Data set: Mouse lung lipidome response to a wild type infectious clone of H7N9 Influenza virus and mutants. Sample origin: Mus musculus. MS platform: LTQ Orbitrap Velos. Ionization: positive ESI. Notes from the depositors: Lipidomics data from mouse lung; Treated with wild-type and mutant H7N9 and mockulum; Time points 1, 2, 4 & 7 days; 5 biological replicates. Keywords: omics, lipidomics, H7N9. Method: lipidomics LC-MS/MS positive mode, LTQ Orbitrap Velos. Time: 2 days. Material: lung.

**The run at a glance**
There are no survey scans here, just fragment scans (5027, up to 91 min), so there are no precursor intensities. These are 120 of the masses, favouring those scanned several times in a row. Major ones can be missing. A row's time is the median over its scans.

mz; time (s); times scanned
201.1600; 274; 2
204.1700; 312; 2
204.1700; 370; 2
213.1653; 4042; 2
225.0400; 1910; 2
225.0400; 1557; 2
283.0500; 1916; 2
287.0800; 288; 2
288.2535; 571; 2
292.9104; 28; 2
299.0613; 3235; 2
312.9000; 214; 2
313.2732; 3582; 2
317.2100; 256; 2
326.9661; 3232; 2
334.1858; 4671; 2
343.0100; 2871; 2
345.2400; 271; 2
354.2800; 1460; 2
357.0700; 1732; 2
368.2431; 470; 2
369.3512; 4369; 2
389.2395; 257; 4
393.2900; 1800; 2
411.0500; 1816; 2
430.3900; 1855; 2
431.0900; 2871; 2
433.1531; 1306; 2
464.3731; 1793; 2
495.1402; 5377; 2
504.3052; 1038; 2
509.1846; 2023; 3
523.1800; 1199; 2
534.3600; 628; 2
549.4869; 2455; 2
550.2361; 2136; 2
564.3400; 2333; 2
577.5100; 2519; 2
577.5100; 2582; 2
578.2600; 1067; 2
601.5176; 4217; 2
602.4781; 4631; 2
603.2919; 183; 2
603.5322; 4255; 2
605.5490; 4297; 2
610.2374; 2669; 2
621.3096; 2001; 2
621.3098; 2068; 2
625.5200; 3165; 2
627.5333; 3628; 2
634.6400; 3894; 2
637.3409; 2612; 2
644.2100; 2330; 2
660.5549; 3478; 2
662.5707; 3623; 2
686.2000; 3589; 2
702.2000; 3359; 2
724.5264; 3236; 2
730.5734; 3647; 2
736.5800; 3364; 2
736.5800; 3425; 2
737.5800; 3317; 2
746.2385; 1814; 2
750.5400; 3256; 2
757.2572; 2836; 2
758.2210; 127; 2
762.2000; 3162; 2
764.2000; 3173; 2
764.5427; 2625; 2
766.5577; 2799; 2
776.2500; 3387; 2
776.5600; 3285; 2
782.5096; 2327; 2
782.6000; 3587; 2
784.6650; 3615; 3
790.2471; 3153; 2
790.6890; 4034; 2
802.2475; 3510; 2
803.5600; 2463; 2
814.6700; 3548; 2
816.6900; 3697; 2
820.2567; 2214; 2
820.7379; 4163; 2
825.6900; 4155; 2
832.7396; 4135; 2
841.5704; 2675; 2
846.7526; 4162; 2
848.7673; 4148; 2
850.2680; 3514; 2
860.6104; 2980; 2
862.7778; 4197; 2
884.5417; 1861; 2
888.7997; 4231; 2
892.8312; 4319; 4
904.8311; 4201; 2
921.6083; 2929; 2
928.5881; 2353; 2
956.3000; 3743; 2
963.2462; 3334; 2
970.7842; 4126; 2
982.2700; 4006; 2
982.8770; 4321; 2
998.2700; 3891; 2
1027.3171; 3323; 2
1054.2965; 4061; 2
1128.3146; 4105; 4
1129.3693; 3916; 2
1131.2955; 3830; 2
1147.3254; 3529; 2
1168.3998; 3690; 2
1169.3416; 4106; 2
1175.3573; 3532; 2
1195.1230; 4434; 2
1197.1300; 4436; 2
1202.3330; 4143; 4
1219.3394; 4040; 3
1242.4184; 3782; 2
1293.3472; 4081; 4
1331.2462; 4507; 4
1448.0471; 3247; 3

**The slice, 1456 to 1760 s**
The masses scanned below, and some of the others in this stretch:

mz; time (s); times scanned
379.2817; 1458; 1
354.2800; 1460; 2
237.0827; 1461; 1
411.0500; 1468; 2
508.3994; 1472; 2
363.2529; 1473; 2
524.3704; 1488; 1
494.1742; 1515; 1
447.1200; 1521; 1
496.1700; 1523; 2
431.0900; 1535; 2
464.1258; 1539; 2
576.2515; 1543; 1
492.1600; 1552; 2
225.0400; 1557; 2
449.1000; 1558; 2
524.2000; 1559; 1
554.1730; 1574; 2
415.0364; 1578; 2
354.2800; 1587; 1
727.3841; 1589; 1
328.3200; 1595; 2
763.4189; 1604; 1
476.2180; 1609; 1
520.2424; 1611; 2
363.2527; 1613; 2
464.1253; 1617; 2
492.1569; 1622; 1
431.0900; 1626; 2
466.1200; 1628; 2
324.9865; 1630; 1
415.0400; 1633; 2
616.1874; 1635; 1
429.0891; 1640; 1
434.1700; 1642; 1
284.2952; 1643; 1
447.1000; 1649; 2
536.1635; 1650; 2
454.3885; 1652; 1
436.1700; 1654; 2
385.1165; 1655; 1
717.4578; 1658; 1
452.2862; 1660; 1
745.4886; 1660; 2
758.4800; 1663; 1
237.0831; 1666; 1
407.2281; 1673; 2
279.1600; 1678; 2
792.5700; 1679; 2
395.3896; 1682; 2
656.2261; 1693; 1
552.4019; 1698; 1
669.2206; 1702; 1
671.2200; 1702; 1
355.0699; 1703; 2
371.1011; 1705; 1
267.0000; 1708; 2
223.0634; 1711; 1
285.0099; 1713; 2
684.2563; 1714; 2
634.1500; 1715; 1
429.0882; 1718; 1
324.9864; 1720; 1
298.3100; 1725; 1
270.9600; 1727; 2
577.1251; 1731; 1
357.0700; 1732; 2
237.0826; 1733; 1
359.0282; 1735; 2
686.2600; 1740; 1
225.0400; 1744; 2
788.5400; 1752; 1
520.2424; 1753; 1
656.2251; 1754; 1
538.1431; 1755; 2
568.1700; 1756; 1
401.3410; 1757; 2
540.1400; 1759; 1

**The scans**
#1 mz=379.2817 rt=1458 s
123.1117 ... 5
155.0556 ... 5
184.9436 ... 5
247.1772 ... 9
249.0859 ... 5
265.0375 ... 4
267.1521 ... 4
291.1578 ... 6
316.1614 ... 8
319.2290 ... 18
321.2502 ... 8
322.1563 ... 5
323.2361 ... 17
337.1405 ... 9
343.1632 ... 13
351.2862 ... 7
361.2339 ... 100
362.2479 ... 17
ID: Composition C21H40NaO4+; not identified further. This ion alone may not settle the call.

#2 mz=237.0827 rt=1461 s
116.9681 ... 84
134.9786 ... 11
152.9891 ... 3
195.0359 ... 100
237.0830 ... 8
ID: Likely inorganic or metal-containing ion.

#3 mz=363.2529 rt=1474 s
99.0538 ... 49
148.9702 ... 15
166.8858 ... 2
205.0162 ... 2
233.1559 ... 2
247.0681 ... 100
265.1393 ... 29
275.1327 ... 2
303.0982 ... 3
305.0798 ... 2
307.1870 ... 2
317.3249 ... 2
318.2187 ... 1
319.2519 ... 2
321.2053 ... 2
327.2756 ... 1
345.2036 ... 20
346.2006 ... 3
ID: Composition C22H35O4+; not identified further. This scan alone may not settle the call. Some main peaks are unassigned, so the spectrum may be mixed.

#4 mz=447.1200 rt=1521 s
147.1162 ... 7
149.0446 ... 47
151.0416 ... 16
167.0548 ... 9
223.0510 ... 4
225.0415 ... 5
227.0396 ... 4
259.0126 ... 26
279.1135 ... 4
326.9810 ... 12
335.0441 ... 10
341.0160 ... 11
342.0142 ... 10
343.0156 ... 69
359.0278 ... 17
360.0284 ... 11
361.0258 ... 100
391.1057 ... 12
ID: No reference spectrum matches. Formula: undetermined. Low-mass fragments fit 149.0446 C5H9O5+, 147.1162 C11H15+.

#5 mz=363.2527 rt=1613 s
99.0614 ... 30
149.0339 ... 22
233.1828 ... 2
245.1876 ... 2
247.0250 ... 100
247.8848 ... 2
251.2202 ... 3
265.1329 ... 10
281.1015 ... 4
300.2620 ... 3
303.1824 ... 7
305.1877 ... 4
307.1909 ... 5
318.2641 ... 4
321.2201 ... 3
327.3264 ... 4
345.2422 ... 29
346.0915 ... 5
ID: Ion formula probably C22H35O4+. Some main peaks are unassigned, so the spectrum may be mixed.

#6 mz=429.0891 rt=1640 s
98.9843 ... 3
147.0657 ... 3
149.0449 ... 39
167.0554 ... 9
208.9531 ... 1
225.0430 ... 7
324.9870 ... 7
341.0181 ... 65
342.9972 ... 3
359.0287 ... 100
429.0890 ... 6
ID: Likely siloxane background ion.

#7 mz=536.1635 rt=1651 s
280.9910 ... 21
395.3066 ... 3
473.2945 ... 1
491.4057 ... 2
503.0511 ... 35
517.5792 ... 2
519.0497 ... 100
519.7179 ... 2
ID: Likely siloxane background ion. This scan alone may not settle the call.

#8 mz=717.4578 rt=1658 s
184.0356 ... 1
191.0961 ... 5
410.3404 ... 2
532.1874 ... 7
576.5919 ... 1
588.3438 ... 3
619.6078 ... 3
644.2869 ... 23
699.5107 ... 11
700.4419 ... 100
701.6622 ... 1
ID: Ion formula probably C42H61N4O6+. This scan alone may not settle the call.

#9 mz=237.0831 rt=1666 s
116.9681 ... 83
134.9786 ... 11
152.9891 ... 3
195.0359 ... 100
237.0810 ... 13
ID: Likely inorganic or metal-containing ion.

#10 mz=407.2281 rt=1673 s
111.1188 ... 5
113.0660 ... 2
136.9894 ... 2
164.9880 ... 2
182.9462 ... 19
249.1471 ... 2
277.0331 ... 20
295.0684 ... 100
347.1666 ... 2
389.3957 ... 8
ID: Composition C20H39O4S2+; not identified further. This scan alone may not settle the call. Some main peaks are unassigned, so the spectrum may be mixed.

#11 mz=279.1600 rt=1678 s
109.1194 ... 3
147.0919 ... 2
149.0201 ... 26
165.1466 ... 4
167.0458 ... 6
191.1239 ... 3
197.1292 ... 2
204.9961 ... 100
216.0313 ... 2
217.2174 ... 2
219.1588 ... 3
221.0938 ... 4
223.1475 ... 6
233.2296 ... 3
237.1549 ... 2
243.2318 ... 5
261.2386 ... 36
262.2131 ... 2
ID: Composition C16H23O4+; not identified further. This scan alone may not settle the call. Some main peaks are unassigned, so the spectrum may be mixed.

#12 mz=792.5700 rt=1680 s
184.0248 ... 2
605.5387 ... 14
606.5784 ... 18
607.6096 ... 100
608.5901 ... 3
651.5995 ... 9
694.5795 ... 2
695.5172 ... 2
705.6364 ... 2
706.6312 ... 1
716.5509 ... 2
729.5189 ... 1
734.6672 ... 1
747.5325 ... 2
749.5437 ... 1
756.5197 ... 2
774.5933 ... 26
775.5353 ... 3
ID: Ion formula probably C42H83NO10P+. This scan alone may not settle the call.

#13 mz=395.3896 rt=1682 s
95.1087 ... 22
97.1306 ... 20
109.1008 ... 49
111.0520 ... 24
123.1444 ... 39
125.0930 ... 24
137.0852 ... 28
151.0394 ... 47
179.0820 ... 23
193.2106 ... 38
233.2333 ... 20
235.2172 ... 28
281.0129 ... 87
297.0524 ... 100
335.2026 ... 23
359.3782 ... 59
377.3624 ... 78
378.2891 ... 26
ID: Composition C26H51O2+; not identified further. This scan alone may not settle the call. Some main peaks are unassigned, so the spectrum may be mixed.

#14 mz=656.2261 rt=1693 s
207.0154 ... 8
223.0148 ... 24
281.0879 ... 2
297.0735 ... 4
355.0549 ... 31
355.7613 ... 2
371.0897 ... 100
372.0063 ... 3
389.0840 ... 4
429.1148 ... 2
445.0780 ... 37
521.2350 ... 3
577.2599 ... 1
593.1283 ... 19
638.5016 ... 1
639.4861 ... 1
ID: Likely siloxane background ion. This scan alone may not settle the call.

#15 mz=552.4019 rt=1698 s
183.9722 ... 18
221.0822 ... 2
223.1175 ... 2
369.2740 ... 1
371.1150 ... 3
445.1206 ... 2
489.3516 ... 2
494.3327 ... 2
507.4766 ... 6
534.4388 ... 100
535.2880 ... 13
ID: Ion formula probably C28H59NO7P+. Some main peaks are unassigned, so the spectrum may be mixed.

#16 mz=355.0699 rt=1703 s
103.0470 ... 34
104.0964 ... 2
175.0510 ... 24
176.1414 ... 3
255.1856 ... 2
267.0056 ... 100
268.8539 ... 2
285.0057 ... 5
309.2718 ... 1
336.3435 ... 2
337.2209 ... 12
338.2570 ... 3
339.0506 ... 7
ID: Likely siloxane background ion. This scan alone may not settle the call.

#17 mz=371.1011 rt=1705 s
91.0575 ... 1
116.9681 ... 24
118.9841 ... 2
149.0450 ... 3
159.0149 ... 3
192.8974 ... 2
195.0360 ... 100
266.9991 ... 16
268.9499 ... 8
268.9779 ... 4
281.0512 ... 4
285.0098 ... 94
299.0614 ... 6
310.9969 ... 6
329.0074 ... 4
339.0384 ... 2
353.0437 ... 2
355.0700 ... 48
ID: Likely siloxane background ion.

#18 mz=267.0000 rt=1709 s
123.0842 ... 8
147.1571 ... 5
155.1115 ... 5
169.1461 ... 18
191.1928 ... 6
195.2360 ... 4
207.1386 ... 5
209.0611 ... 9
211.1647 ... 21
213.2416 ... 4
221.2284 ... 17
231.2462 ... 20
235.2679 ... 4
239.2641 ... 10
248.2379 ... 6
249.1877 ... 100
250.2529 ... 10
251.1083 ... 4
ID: Likely inorganic or metal-containing ion. This scan alone may not settle the call.

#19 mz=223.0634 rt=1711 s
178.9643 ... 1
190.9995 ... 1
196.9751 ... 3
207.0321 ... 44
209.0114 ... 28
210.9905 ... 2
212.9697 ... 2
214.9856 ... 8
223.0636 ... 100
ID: Likely siloxane background ion.

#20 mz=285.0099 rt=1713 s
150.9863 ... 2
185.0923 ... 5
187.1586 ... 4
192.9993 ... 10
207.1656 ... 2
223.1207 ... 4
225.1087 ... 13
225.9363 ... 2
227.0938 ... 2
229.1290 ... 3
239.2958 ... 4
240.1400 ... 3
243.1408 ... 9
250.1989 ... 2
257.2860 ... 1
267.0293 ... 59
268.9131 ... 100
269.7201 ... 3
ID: Likely inorganic or metal-containing ion. This scan alone may not settle the call.

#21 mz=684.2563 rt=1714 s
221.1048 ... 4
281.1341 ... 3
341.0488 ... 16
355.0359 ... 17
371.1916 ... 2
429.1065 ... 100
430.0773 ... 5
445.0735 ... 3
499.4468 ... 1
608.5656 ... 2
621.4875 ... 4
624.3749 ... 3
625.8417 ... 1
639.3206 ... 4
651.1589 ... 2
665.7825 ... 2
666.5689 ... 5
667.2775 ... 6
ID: Likely siloxane background ion. This scan alone may not settle the call.

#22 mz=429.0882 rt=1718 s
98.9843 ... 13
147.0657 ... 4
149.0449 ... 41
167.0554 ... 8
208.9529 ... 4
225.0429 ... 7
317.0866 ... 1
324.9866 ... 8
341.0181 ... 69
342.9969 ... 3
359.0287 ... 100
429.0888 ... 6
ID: Likely siloxane background ion.

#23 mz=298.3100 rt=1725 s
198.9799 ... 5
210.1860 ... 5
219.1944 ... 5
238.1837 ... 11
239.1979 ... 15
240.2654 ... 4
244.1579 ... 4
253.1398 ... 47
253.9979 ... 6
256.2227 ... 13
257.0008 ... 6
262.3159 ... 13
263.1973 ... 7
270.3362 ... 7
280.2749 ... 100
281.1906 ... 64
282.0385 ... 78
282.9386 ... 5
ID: Composition C19H40NO+; not identified further.

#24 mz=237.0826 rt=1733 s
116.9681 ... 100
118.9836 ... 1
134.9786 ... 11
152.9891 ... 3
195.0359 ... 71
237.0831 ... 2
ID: Likely inorganic or metal-containing ion.

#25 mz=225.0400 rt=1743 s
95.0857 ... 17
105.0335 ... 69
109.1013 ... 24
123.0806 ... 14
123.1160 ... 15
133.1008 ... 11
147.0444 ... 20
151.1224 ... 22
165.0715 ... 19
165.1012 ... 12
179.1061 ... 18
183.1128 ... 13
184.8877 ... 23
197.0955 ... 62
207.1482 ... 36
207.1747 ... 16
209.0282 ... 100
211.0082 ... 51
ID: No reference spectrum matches. Formula: undetermined.

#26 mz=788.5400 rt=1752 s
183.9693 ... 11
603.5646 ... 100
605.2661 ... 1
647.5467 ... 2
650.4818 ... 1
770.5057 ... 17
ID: Ion C42H79NO10P+, likely [M+NH4]+ of C42H75O10P; structure open. Class: Glycerophospholipids. This scan alone may not settle the call.

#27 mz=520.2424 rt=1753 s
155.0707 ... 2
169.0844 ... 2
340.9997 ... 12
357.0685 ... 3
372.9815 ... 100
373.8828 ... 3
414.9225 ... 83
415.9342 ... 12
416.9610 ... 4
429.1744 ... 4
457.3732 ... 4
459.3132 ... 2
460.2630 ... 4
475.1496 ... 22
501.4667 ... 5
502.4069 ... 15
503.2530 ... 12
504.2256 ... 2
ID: Likely siloxane background ion. This scan alone may not settle the call.

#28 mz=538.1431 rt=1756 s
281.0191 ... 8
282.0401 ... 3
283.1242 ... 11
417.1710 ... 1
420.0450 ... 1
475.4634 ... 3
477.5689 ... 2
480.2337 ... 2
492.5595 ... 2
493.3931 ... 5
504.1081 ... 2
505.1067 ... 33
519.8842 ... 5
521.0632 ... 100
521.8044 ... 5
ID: Likely siloxane background ion. This scan alone may not settle the call.

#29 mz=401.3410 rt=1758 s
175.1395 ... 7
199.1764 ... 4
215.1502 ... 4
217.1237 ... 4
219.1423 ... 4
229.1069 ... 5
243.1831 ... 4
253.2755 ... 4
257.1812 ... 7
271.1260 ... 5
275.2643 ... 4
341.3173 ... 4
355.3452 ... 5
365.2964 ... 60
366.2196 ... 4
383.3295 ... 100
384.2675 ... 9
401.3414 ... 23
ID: Ion C27H45O2+, likely [M+H]+ of C27H44O2; structure open. Class: Steroids and steroid derivatives.
Candidates for C27H44O2 [M+H]+, with the chance of each:
  Colestolone, CC(C)CCCC(C)C1CC(=O)C2=C3CCC4CC(O)CCC4(C)C3CCC21C 28%
  CC(C)CCCC(C)C1CCC2C3=C(CCC21C)C1(C)CCC(O)CC1CC3=O 15%
  cholesta-5,7-dien-3beta,4beta-diol, CC(C)CCCC(C)C1CCC2C3=CC=C4C(O)C(O)CCC4(C)C3CCC21C 11%
  CC(C)CCCC(C)C1CCC2=C3C(=O)CC4CC(O)CCC4(C)C3CCC21C 9%
  CC(C)CCCC(C)C1CCC2C3=C(C(=O)CC21C)C1(C)CCC(O)CC1CC3 7%
  none of these 30%
Assigned peaks:
  383.3295 C27H43O+
  401.3414 C27H45O2+ precursor

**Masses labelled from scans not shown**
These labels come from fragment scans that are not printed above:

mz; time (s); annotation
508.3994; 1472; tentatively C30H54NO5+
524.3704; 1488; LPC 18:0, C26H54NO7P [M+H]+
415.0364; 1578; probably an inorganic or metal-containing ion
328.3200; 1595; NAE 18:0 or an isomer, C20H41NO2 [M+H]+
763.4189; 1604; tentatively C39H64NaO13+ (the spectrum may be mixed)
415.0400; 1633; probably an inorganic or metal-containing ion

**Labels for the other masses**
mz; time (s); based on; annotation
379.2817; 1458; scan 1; probably C21H40NaO4+
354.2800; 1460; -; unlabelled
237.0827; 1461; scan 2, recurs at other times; probably an inorganic or metal-containing ion (perhaps background, or a peak's tail)
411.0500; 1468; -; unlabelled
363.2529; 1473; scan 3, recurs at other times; probably C22H35O4+ (the spectrum may be mixed) (perhaps background, or a peak's tail)
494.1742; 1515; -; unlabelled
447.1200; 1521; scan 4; unlabelled
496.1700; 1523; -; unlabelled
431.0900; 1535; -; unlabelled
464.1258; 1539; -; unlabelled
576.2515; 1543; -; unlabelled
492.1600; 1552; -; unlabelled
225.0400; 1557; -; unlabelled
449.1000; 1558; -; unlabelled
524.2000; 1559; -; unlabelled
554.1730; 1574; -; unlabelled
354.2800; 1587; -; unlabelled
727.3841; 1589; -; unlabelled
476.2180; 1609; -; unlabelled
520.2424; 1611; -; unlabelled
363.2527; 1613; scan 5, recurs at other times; tentatively C22H35O4+ (the spectrum may be mixed) (perhaps background, or a peak's tail)
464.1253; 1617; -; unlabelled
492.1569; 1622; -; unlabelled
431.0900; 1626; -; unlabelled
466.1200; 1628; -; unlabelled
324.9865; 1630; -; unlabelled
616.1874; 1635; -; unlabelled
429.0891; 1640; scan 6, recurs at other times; probably a siloxane background ion (perhaps background, or a peak's tail)
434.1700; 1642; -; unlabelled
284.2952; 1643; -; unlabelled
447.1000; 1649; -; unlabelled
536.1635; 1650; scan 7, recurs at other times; probably a siloxane background ion (perhaps background, or a peak's tail)
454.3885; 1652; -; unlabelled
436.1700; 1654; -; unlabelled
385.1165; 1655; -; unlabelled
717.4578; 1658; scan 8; tentatively C42H61N4O6+
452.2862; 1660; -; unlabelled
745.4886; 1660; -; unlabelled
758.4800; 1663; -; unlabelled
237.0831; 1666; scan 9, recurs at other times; probably an inorganic or metal-containing ion (perhaps background, or a peak's tail)
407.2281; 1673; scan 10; probably C20H39O4S2+ (the spectrum may be mixed)
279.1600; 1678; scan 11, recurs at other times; probably C16H23O4+ (the spectrum may be mixed) (perhaps background, or a peak's tail)
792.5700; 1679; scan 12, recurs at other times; tentatively C42H83NO10P+ (perhaps background, or a peak's tail)
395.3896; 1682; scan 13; probably C26H51O2+ (the spectrum may be mixed)
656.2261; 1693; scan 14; probably a siloxane background ion
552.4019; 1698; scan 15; tentatively C28H59NO7P+ (the spectrum may be mixed)
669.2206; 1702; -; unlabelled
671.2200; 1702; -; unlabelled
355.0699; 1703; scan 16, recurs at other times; probably a siloxane background ion (perhaps background, or a peak's tail)
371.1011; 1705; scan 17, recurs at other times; probably a siloxane background ion (perhaps background, or a peak's tail)
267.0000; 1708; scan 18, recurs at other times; probably an inorganic or metal-containing ion (perhaps background, or a peak's tail)
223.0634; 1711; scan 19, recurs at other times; probably a siloxane background ion (perhaps background, or a peak's tail)
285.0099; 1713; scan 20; probably an inorganic or metal-containing ion
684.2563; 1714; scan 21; probably a siloxane background ion
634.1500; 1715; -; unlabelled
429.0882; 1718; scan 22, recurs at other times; probably a siloxane background ion (perhaps background, or a peak's tail)
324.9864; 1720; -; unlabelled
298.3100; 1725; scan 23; probably C19H40NO+
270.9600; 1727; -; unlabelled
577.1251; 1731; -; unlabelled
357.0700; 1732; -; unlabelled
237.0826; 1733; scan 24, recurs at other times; probably an inorganic or metal-containing ion (perhaps background, or a peak's tail)
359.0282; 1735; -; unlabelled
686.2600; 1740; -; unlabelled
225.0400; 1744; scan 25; unlabelled
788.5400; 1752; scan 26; probably C42H75O10P [M+NH4]+
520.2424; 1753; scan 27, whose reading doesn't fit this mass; unlabelled
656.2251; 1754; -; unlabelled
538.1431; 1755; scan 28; probably a siloxane background ion
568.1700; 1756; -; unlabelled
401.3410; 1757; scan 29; probably C27H44O2 [M+H]+
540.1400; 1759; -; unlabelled